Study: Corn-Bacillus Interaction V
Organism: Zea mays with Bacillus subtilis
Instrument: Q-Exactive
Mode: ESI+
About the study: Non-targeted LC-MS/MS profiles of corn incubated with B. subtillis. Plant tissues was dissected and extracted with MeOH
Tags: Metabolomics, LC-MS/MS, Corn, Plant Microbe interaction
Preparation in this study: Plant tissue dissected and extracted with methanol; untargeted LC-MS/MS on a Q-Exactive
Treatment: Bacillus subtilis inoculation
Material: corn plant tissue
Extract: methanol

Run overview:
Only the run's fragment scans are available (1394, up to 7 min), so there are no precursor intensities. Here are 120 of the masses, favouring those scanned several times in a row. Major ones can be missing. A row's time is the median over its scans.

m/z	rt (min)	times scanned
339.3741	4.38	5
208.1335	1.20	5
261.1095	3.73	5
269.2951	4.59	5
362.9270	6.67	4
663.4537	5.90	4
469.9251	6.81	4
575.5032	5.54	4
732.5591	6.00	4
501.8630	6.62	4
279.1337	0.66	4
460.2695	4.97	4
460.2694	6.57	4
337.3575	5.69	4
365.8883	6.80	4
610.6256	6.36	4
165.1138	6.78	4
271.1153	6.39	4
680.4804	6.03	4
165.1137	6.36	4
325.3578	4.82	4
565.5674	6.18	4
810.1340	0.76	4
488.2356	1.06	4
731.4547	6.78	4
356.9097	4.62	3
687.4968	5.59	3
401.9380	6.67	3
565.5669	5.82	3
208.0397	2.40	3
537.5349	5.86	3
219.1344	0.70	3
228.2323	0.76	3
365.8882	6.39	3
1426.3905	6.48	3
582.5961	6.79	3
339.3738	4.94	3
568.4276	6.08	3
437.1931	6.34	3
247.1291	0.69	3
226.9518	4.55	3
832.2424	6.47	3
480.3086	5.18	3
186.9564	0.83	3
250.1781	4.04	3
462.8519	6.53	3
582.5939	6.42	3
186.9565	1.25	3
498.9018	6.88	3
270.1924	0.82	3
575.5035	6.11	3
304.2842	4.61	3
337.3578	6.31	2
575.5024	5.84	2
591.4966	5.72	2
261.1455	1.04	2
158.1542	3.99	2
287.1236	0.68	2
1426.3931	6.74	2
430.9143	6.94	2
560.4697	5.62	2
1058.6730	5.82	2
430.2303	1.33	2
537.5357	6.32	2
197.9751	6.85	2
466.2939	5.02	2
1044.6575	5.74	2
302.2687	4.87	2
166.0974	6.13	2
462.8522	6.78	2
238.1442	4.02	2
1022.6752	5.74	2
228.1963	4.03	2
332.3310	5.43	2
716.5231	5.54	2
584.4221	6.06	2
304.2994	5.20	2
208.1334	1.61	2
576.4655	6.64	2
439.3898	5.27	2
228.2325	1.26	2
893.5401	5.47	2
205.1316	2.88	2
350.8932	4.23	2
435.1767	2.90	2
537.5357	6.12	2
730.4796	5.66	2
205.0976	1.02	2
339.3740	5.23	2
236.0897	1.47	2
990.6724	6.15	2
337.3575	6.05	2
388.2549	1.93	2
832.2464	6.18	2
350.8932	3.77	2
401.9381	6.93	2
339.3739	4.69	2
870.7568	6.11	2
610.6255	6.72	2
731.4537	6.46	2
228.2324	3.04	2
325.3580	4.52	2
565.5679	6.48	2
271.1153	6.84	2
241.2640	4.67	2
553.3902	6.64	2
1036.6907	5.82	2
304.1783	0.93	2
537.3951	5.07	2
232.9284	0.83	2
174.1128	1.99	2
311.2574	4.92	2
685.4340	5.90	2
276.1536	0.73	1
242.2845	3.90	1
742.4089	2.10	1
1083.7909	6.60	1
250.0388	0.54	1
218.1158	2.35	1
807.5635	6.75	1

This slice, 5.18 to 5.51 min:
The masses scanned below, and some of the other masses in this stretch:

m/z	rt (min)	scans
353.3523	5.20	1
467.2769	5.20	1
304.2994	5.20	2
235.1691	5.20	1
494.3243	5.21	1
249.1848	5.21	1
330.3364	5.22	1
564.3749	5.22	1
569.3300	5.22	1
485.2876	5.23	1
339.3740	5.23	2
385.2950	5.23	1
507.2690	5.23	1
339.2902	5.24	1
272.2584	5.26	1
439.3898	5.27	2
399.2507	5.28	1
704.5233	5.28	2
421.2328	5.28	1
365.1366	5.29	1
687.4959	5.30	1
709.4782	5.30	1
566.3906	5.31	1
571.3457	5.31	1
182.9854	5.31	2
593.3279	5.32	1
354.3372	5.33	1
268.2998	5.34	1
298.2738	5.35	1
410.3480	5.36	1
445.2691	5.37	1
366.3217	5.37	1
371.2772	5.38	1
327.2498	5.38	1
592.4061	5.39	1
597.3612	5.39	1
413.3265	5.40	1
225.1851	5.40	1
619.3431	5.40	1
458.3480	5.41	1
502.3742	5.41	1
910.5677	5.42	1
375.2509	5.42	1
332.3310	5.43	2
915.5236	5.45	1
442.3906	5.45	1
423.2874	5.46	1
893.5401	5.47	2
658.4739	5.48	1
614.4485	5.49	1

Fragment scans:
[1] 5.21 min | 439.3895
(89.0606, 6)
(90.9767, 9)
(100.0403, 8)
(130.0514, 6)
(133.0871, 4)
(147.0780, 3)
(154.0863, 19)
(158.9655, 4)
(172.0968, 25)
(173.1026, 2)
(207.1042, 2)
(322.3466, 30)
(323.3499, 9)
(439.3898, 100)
Small ions: 154.0863 C8H12NO2+.

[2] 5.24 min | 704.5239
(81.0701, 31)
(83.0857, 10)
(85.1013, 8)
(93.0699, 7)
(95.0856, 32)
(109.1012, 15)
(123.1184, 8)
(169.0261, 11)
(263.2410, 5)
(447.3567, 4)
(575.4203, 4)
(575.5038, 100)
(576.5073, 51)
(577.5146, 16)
Ion C38H75NO8P+, likely [M+NH4]+ of C38H71O8P; structure open. Class: Glycerophospholipids.
Fragment ions: 81.0701: C6H9+ | 83.0857: C6H11+ | 85.1013: C6H13+ | 93.0699: C7H9+ | 95.0856: C7H11+ | 109.1012: C8H13+ | 169.0261: C4H10O5P+ | 575.4203: C35H60O4P+ | 575.5038: C37H67O4+

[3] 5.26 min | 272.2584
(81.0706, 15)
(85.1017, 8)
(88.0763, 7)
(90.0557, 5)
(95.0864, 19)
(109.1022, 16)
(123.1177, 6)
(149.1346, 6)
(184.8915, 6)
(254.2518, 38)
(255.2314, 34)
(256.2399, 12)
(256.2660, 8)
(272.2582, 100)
Ion C16H34NO2+, likely [M+H]+ of C16H33NO2; structure open. Class: Fatty Acyls. A better scan would help confirm this.
Fragment ions: 81.0706: C6H9+ | 85.1017: C6H13+ | 88.0763: C4H10NO+ | 90.0557: C3H8NO2+ | 95.0864: C7H11+ | 109.1022: C8H13+ | 123.1177: C9H15+ | 255.2314: C16H31O2+ | 272.2582: C16H34NO2+ precursor

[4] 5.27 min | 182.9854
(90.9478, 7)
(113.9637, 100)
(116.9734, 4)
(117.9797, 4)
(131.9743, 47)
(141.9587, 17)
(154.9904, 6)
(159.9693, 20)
Likely inorganic or metal-containing ion.

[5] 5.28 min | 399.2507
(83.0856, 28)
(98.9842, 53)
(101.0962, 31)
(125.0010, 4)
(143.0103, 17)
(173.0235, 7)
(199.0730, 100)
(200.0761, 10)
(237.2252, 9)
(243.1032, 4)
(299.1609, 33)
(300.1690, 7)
Formula C18H39O7P, ion [M+H]+. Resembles Tri(butoxyethyl)phosphate (CCCCOCCOP(=O)(OCCOCCCC)OCCOCCCC) but not peak for peak; possibly an isomer. (Organic acids and derivatives / Organic phosphoric acids and derivatives).
Fragment ions: 83.0856: C6H11+ | 98.9842: H4O4P+ | 101.0962: C6H13O+ | 143.0103: C2H8O5P+ | 199.0730: C6H16O5P+ | 299.1609: C12H28O6P+

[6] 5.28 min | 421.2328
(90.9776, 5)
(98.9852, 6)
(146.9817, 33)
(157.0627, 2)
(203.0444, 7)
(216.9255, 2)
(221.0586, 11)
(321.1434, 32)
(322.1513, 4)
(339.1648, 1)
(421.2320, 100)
Appears at about the same time as scan 5, and the two masses fit one molecule, C18H39O7P, as [M+H]+ there and [M+Na]+ here. That would make the ion C18H39NaO7P+.
Fragment ions: 146.9817: C2H5NaO4P+ | 203.0444: C6H13NaO4P+ | 321.1434: C12H27NaO6P+ | 421.2320: C18H39NaO7P+ precursor
Structure candidates for C18H39O7P [M+Na]+, most likely first: Tri(butoxyethyl)phosphate, CCCCOCCOP(=O)(OCCOCCCC)OCCOCCCC (0.17) | other (0.83)

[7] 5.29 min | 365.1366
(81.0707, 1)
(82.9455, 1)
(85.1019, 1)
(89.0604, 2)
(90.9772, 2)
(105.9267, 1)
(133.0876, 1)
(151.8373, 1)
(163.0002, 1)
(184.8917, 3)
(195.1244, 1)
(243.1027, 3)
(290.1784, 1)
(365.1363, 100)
Tentative composition C20H22NaO5+. Another ion of the same compound would help confirm this.

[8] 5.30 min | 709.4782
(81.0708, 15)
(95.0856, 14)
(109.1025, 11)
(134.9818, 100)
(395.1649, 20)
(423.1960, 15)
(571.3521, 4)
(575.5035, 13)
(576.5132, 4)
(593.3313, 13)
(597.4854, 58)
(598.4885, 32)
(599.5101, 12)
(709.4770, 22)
Tentative composition C40H70O8P+. A better scan would help confirm this.

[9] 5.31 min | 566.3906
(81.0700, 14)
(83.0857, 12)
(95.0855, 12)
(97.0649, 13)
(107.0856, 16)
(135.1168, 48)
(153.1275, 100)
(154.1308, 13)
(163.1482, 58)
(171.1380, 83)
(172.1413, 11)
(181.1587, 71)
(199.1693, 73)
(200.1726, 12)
Ion C28H56NO10+, likely [M+NH4]+ of C28H52O10; structure open. Class: Fatty Acyls.
Fragment ions: 81.0700: C6H9+ | 83.0857: C6H11+ | 95.0855: C7H11+ | 97.0649: C6H9O+ | 107.0856: C8H11+ | 135.1168: C10H15+ | 153.1275: C10H17O+ | 163.1482: C12H19+ | 171.1380: C10H19O2+ | 181.1587: C12H21O+ | 199.1693: C12H23O2+
Structure candidates for C28H52O10 [M+NH4]+, most likely first: CCCCCCCCCC(CC(=O)O)OC(=O)CC(CCCCCCC)OC1OC(CO)C(O)C(O)C1O (in silico) (0.09) | CCCCCCCCCC(CC(=O)OC(CCCCCCC)CC(=O)O)OC1OC(CO)C(O)C(O)C1O (in silico) (0.06) | other (0.85)

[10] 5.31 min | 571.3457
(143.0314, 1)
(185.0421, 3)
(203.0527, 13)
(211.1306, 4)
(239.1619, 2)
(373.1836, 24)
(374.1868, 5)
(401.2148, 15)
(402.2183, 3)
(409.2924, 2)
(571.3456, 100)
Comes out with scan 9, and together they fit one molecule, C28H52O10, as [M+NH4]+ there and [M+Na]+ here. So this ion is probably C28H52NaO10+.
Fragment ions: 143.0314: C4H8NaO4+ | 185.0421: C6H10NaO5+ | 203.0527: C6H12NaO6+ | 211.1306: C10H20NaO3+ | 239.1619: C12H24NaO3+ | 373.1836: C16H30NaO8+ | 401.2148: C18H34NaO8+ | 409.2924: C22H42NaO5+ | 571.3456: C28H52NaO10+ precursor
Structure candidates for C28H52O10 [M+Na]+, most likely first: CCCCCCCCCC(CC(=O)O)OC(=O)CC(CCCCCCC)OC1OC(CO)C(O)C(O)C1O (in silico) (0.13) | CCCCCCCCCC(CC(=O)OC(CCCCCCC)CC(=O)O)OC1OC(CO)C(O)C(O)C1O (in silico) (0.06) | other (0.81)

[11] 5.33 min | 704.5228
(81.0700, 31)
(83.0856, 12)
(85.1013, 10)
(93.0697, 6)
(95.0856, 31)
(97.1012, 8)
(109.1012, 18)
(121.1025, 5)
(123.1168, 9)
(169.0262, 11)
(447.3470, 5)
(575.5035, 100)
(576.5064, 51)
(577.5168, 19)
[M+NH4]+ of C38H71O8P; a weak lead is CCCCCC=CCC=CCCCCCCCC(=O)OC(COC(=O)CCCCCCCCCCCCCCC)COP(=O)(O)OC or something close to it.
Fragment ions: 81.0700: C6H9+ | 83.0856: C6H11+ | 85.1013: C6H13+ | 93.0697: C7H9+ | 95.0856: C7H11+ | 97.1012: C7H13+ | 109.1012: C8H13+ | 123.1168: C9H15+ | 169.0262: C4H10O5P+ | 575.5035: C37H67O4+ | 577.5168: C37H69O4+

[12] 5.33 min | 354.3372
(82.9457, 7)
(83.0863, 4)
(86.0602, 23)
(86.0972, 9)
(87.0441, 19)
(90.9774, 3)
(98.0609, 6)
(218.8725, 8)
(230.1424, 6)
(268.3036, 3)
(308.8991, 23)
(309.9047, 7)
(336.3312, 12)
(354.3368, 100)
[M+H]+ of C22H43NO2; a weak lead is 4-[[(Z)-octadec-9-enyl]amino]butanoic acid, CCCCCCCCC=CCCCCCCCCNCCCC(=O)O or something close to it.

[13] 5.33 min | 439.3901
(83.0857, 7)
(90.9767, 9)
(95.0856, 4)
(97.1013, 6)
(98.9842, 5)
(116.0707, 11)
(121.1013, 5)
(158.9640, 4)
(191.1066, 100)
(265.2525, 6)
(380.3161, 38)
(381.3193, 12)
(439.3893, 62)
Losses from the precursor: C3H9N to 380.3161. Formula candidates: C26H51N2O3+ 0.52. If right, neutral C26H50N2O3, [M+H]+. Assuming C26H51N2O3+: peaks explained: 380.3161 C23H42NO3+, 265.2525 C18H33O+, 191.1066 C12H15O2+, 121.1013 C9H13+, 116.0707 C5H10NO2+, 97.1013 C7H13+, 95.0856 C7H11+, 83.0857 C6H11+.

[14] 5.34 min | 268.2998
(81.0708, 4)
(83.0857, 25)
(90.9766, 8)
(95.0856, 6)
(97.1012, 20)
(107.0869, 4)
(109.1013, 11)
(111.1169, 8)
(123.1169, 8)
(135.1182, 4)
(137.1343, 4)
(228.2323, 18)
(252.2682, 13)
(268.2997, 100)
The ion is C18H38N+.
Fragment ions: 81.0708: C6H9+ | 83.0857: C6H11+ | 95.0856: C7H11+ | 97.1012: C7H13+ | 109.1013: C8H13+ | 111.1169: C8H15+ | 123.1169: C9H15+ | 252.2682: C17H34N+ | 268.2997: C18H38N+ precursor
Structure candidates for C18H37N [M+H]+, most likely first: Oleylamine, CCCCCCCCC=CCCCCCCCCN (0.25) | other (0.75)

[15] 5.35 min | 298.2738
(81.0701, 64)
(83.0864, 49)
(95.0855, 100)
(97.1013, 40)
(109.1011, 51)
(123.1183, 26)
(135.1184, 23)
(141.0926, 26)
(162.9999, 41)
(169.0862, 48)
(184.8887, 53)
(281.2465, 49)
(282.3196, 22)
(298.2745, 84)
The ion is C18H36NO2+.
Fragment ions: 81.0701: C6H9+ | 83.0864: C6H11+ | 95.0855: C7H11+ | 97.1013: C7H13+ | 109.1011: C8H13+ | 281.2465: C18H33O2+ | 298.2745: C18H36NO2+ precursor

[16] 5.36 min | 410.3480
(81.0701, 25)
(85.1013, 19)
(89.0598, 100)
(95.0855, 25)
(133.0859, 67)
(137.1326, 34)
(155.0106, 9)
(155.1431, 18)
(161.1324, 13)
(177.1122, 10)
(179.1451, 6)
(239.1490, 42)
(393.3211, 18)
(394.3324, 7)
[M+NH4]+ of C21H44O6; a weak lead is 2-[2-[2-[2-(2-undecoxyethoxy)ethoxy]ethoxy]ethoxy]ethanol, CCCCCCCCCCCOCCOCCOCCOCCOCCO or something close to it. Class: Organooxygen compounds.
Fragment ions: 81.0701: C6H9+ | 85.1013: C6H13+ | 95.0855: C7H11+ | 137.1326: C10H17+ | 155.1431: C10H19O+ | 161.1324: C12H17+ | 239.1490: C10H23O6+ | 393.3211: C21H45O6+

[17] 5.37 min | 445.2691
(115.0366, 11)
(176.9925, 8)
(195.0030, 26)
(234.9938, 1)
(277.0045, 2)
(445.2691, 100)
Ion C21H43NaO6P+, likely [M+Na]+ of C21H43O6P; structure open. Class: Glycerophospholipids.
Fragment ions: 115.0366: C3H8NaO3+ | 176.9925: C3H7NaO5P+ | 195.0030: C3H9NaO6P+ | 445.2691: C21H43NaO6P+ precursor
Structure candidates for C21H43O6P [M+Na]+, most likely first: 2,3-dihydroxypropyl [(Z)-octadec-9-enyl] hydrogen phosphate, CCCCCCCCC=CCCCCCCCCOP(=O)(O)OCC(O)CO (0.45) | other (0.55)

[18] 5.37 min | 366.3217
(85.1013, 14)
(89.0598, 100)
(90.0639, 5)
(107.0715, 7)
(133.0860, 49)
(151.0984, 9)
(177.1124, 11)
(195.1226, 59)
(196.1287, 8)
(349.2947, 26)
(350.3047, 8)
Ion C19H44NO5+, likely [M+NH4]+ of C19H40O5; structure open.
Fragment ions: 85.1013: C6H13+ | 195.1226: C8H19O5+ | 349.2947: C19H41O5+
Structure candidates for C19H40O5 [M+NH4]+, most likely first: 2-[2-[2-(2-undecoxyethoxy)ethoxy]ethoxy]ethanol, CCCCCCCCCCCOCCOCCOCCOCCO (0.49) | other (0.51)

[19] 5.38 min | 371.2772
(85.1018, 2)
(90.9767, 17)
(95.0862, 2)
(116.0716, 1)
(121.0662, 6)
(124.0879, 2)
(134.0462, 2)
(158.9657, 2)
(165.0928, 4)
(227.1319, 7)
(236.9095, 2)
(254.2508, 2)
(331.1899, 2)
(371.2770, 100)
Comes out with scan 18, and together they fit one molecule, C19H40O5, as [M+NH4]+ there and [M+Na]+ here. So this ion is probably C19H40NaO5+.

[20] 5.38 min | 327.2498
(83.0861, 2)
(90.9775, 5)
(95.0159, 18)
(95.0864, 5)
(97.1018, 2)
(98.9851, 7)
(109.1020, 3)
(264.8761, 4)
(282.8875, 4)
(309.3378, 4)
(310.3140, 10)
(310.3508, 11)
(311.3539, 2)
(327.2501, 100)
The ion is C17H36NaO4+. Another ion of the same compound would help confirm this.

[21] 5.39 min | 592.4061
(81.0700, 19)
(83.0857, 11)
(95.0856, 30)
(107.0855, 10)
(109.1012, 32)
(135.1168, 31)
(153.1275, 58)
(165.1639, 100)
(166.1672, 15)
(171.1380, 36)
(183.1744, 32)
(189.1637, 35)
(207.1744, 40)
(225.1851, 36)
Ion C30H58NO10+, likely [M+NH4]+ of C30H54O10; structure open.
Fragment ions: 81.0700: C6H9+ | 83.0857: C6H11+ | 95.0856: C7H11+ | 107.0855: C8H11+ | 109.1012: C8H13+ | 135.1168: C10H15+ | 153.1275: C10H17O+ | 165.1639: C12H21+ | 171.1380: C10H19O2+ | 183.1744: C12H23O+ | 189.1637: C14H21+ | 207.1744: C14H23O+ | 225.1851: C14H25O2+

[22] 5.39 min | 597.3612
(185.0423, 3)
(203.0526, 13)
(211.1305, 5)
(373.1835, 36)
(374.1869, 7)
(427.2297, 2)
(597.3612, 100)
Appears at about the same time as scan 21, and the two masses fit one molecule, C30H54O10, as [M+NH4]+ there and [M+Na]+ here. The ion is then C30H54NaO10+.
Fragment ions: 185.0423: C6H10NaO5+ | 203.0526: C6H12NaO6+ | 211.1305: C10H20NaO3+ | 373.1835: C16H30NaO8+ | 427.2297: C20H36NaO8+ | 597.3612: C30H54NaO10+ precursor
Structure candidates for C30H54O10 [M+Na]+, most likely first: CCCCCCCCCCCC(=CC(=O)O)OC(=O)CC(CCCCCCC)OC1OC(CO)C(O)C(O)C1O (in silico) (0.14) | other (0.86)

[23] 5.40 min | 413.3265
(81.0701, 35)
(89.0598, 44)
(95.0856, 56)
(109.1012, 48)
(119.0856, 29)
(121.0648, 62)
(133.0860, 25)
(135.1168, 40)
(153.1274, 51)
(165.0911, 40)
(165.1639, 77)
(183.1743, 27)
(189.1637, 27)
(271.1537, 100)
Ion C24H45O5+, likely [M+H]+ of C24H44O5; structure open.
Fragment ions: 81.0701: C6H9+ | 95.0856: C7H11+ | 109.1012: C8H13+ | 119.0856: C9H11+ | 121.0648: C8H9O+ | 135.1168: C10H15+ | 153.1274: C10H17O+ | 165.0911: C10H13O2+ | 165.1639: C12H21+ | 183.1743: C12H23O+ | 189.1637: C14H21+ | 271.1537: C14H23O5+

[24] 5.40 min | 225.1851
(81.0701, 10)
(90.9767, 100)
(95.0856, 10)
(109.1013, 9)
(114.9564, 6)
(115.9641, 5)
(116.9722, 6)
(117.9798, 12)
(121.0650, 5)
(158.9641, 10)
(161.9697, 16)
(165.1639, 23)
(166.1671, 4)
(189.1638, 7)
Tentative composition C14H25O2+. The call may need more than this one scan. Much of the strong signal is not assigned to this ion.

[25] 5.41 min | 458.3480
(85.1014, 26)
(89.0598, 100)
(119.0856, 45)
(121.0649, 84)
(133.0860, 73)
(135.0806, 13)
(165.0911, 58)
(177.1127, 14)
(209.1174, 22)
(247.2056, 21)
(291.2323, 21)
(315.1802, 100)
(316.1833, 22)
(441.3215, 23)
Ion C25H48NO6+, likely [M+NH4]+ of C25H44O6; structure open. Class: Benzene and substituted derivatives.
Fragment ions: 85.1014: C6H13+ | 119.0856: C9H11+ | 121.0649: C8H9O+ | 135.0806: C9H11O+ | 165.0911: C10H13O2+ | 209.1174: C12H17O3+ | 247.2056: C17H27O+ | 315.1802: C16H27O6+ | 441.3215: C25H45O6+
Structure candidates for C25H44O6 [M+NH4]+, most likely first: CCCCCCC(C)(C)c1ccc(OCCOCCOCCOCCOCCO)cc1 (0.28) | CCCCCCCCCc1ccc(OCCOCCOCCOCCOCCO)cc1 (0.14) | other (0.58)

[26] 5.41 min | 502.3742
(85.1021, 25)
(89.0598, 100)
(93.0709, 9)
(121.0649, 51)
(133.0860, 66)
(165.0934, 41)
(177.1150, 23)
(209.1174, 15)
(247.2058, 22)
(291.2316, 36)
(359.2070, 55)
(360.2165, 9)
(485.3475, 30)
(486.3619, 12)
The ion is C27H52NO7+. Class: Benzene and substituted derivatives.
Fragment ions: 85.1021: C6H13+ | 93.0709: C7H9+ | 121.0649: C8H9O+ | 209.1174: C12H17O3+ | 247.2058: C17H27O+ | 359.2070: C18H31O7+ | 485.3475: C27H49O7+

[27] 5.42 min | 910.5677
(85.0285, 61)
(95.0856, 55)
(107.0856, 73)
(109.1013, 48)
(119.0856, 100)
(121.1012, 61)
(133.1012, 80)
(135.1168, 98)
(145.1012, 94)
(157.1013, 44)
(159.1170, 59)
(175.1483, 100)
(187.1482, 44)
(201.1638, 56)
Ion C52H80NO12+, likely [M+NH4]+ of C52H76O12; structure open. Class: Prenol lipids.
Fragment ions: 85.0285: C4H5O2+ | 95.0856: C7H11+ | 107.0856: C8H11+ | 109.1013: C8H13+ | 119.0856: C9H11+ | 121.1012: C9H13+ | 133.1012: C10H13+ | 135.1168: C10H15+ | 145.1012: C11H13+ | 157.1013: C12H13+ | 159.1170: C12H15+ | 175.1483: C13H19+ | 187.1482: C14H19+ | 201.1638: C15H21+

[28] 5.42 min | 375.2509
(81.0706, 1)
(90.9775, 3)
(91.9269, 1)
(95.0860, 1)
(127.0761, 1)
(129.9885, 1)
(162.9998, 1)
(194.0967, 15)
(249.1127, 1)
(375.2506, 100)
The ion is C21H36NaO4+. Another ion of the same compound would help confirm this.

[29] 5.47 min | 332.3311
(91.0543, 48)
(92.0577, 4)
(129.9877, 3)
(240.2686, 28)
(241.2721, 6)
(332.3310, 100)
Benzyl-dimethyl-tetradecylammonium, CCCCCCCCCCCCCC[N+](C)(C)Cc1ccccc1 or a close isomer (C23H42N, [M]+). Class: Benzene and substituted derivatives.
Fragment ions: 91.0543: C7H7+ | 240.2686: C16H34N+ | 332.3310: C23H42N+ precursor

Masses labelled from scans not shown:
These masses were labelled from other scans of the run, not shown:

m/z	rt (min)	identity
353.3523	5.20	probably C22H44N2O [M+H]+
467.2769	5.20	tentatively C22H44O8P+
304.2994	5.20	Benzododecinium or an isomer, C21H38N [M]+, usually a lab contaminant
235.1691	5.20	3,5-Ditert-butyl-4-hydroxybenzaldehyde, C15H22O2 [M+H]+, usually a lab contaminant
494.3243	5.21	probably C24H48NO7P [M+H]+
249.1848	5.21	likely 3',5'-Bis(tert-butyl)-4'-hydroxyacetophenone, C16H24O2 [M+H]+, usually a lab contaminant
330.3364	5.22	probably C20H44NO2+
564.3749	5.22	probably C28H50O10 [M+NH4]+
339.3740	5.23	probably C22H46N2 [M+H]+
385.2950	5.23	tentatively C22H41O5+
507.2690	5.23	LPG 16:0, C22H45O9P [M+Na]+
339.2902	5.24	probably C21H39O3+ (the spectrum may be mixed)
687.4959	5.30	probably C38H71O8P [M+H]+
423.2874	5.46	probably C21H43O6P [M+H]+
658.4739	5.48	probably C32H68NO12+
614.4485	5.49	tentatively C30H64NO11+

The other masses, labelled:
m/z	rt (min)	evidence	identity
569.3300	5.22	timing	probably [M+Na]+ of the molecule that gives 564.3749 (C28H50O10)
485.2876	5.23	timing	probably [M+H]+ of the molecule that gives 507.2690 (LPG 16:0)
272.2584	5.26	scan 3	probably C16H33NO2 [M+H]+
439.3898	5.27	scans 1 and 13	unlabelled
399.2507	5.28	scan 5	tentatively Tri(butoxyethyl)phosphate or an isomer, C18H39O7P [M+H]+, usually a lab contaminant
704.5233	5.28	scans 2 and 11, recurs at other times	tentatively CCCCCC=CCC=CCCCCCCCC(=O)OC(COC(=O)CCCCCCCCCCCCCCC)COP(=O)(O)OC or an isomer, C38H71O8P [M+NH4]+ (perhaps background, or a peak's tail)
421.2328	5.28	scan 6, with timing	probably [M+Na]+ of the molecule that gives 399.2507 (tentatively Tri(butoxyethyl)phosphate or an isomer), usually a lab contaminant
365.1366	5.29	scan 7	tentatively C20H22NaO5+
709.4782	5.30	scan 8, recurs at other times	tentatively C40H70O8P+ (perhaps background, or a peak's tail)
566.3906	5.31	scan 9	probably C28H52O10 [M+NH4]+
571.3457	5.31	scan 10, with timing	probably [M+Na]+ of the molecule that gives 566.3906 (C28H52O10)
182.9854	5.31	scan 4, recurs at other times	probably an inorganic or metal-containing ion (perhaps background, or a peak's tail)
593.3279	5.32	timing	probably [M+2Na-H]+ of the molecule that gives 566.3906 (C28H52O10)
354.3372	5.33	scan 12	tentatively 4-[[(Z)-octadec-9-enyl]amino]butanoic acid or an isomer, C22H43NO2 [M+H]+
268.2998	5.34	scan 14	C18H38N+
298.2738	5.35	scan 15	C18H36NO2+
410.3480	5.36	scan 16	tentatively 2-[2-[2-[2-(2-undecoxyethoxy)ethoxy]ethoxy]ethoxy]ethanol or an isomer, C21H44O6 [M+NH4]+, usually a lab contaminant
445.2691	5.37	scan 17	probably C21H43O6P [M+Na]+
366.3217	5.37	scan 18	probably C19H40O5 [M+NH4]+
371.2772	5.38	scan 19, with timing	probably [M+Na]+ of the molecule that gives 366.3217 (C19H40O5)
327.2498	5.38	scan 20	probably C17H36NaO4+
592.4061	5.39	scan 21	probably C30H54O10 [M+NH4]+
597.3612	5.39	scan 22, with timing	probably [M+Na]+ of the molecule that gives 592.4061 (C30H54O10)
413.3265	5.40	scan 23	probably C24H44O5 [M+H]+
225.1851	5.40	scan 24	tentatively C14H25O2+ (the spectrum may be mixed)
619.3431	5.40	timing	probably [M+2Na-H]+ of the molecule that gives 592.4061 (C30H54O10)
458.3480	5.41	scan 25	probably C25H44O6 [M+NH4]+
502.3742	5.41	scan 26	C27H52NO7+
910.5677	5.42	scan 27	probably C52H76O12 [M+NH4]+
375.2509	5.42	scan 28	probably C21H36NaO4+
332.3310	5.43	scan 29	Benzyl-dimethyl-tetradecylammonium or an isomer, C23H42N [M]+, usually a lab contaminant
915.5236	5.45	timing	probably [M+Na]+ of the molecule that gives 910.5677 (C52H76O12)
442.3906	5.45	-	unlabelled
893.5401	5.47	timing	probably [M+H]+ of the molecule that gives 910.5677 (C52H76O12)

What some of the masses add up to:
- At 5.22 min, 2 masses probably come from one molecule, C28H50O10: 564.3749 [M+NH4]+ and 569.3300 [M+Na]+.
- At 5.23 min, 2 masses probably come from one molecule, LPG 16:0 (C22H45O9P): 507.2690 [M+Na]+ and 485.2876 [M+H]+.
- At 5.28 min, 2 masses probably come from one molecule, tentatively Tri(butoxyethyl)phosphate or an isomer (C18H39O7P), usually a lab contaminant: 399.2507 [M+H]+ and 421.2328 [M+Na]+.
- At 5.31 min, 3 masses probably come from one molecule, C28H52O10: 566.3906 [M+NH4]+, 571.3457 [M+Na]+ and 593.3279 [M+2Na-H]+.
- At 5.37 min, 2 masses probably come from one molecule, C19H40O5: 366.3217 [M+NH4]+ and 371.2772 [M+Na]+.
- At 5.39 min, 3 masses probably come from one molecule, C30H54O10: 592.4061 [M+NH4]+, 597.3612 [M+Na]+ and 619.3431 [M+2Na-H]+.
- At 5.42 min, 3 masses probably come from one molecule, C52H76O12: 910.5677 [M+NH4]+, 893.5401 [M+H]+ and 915.5236 [M+Na]+.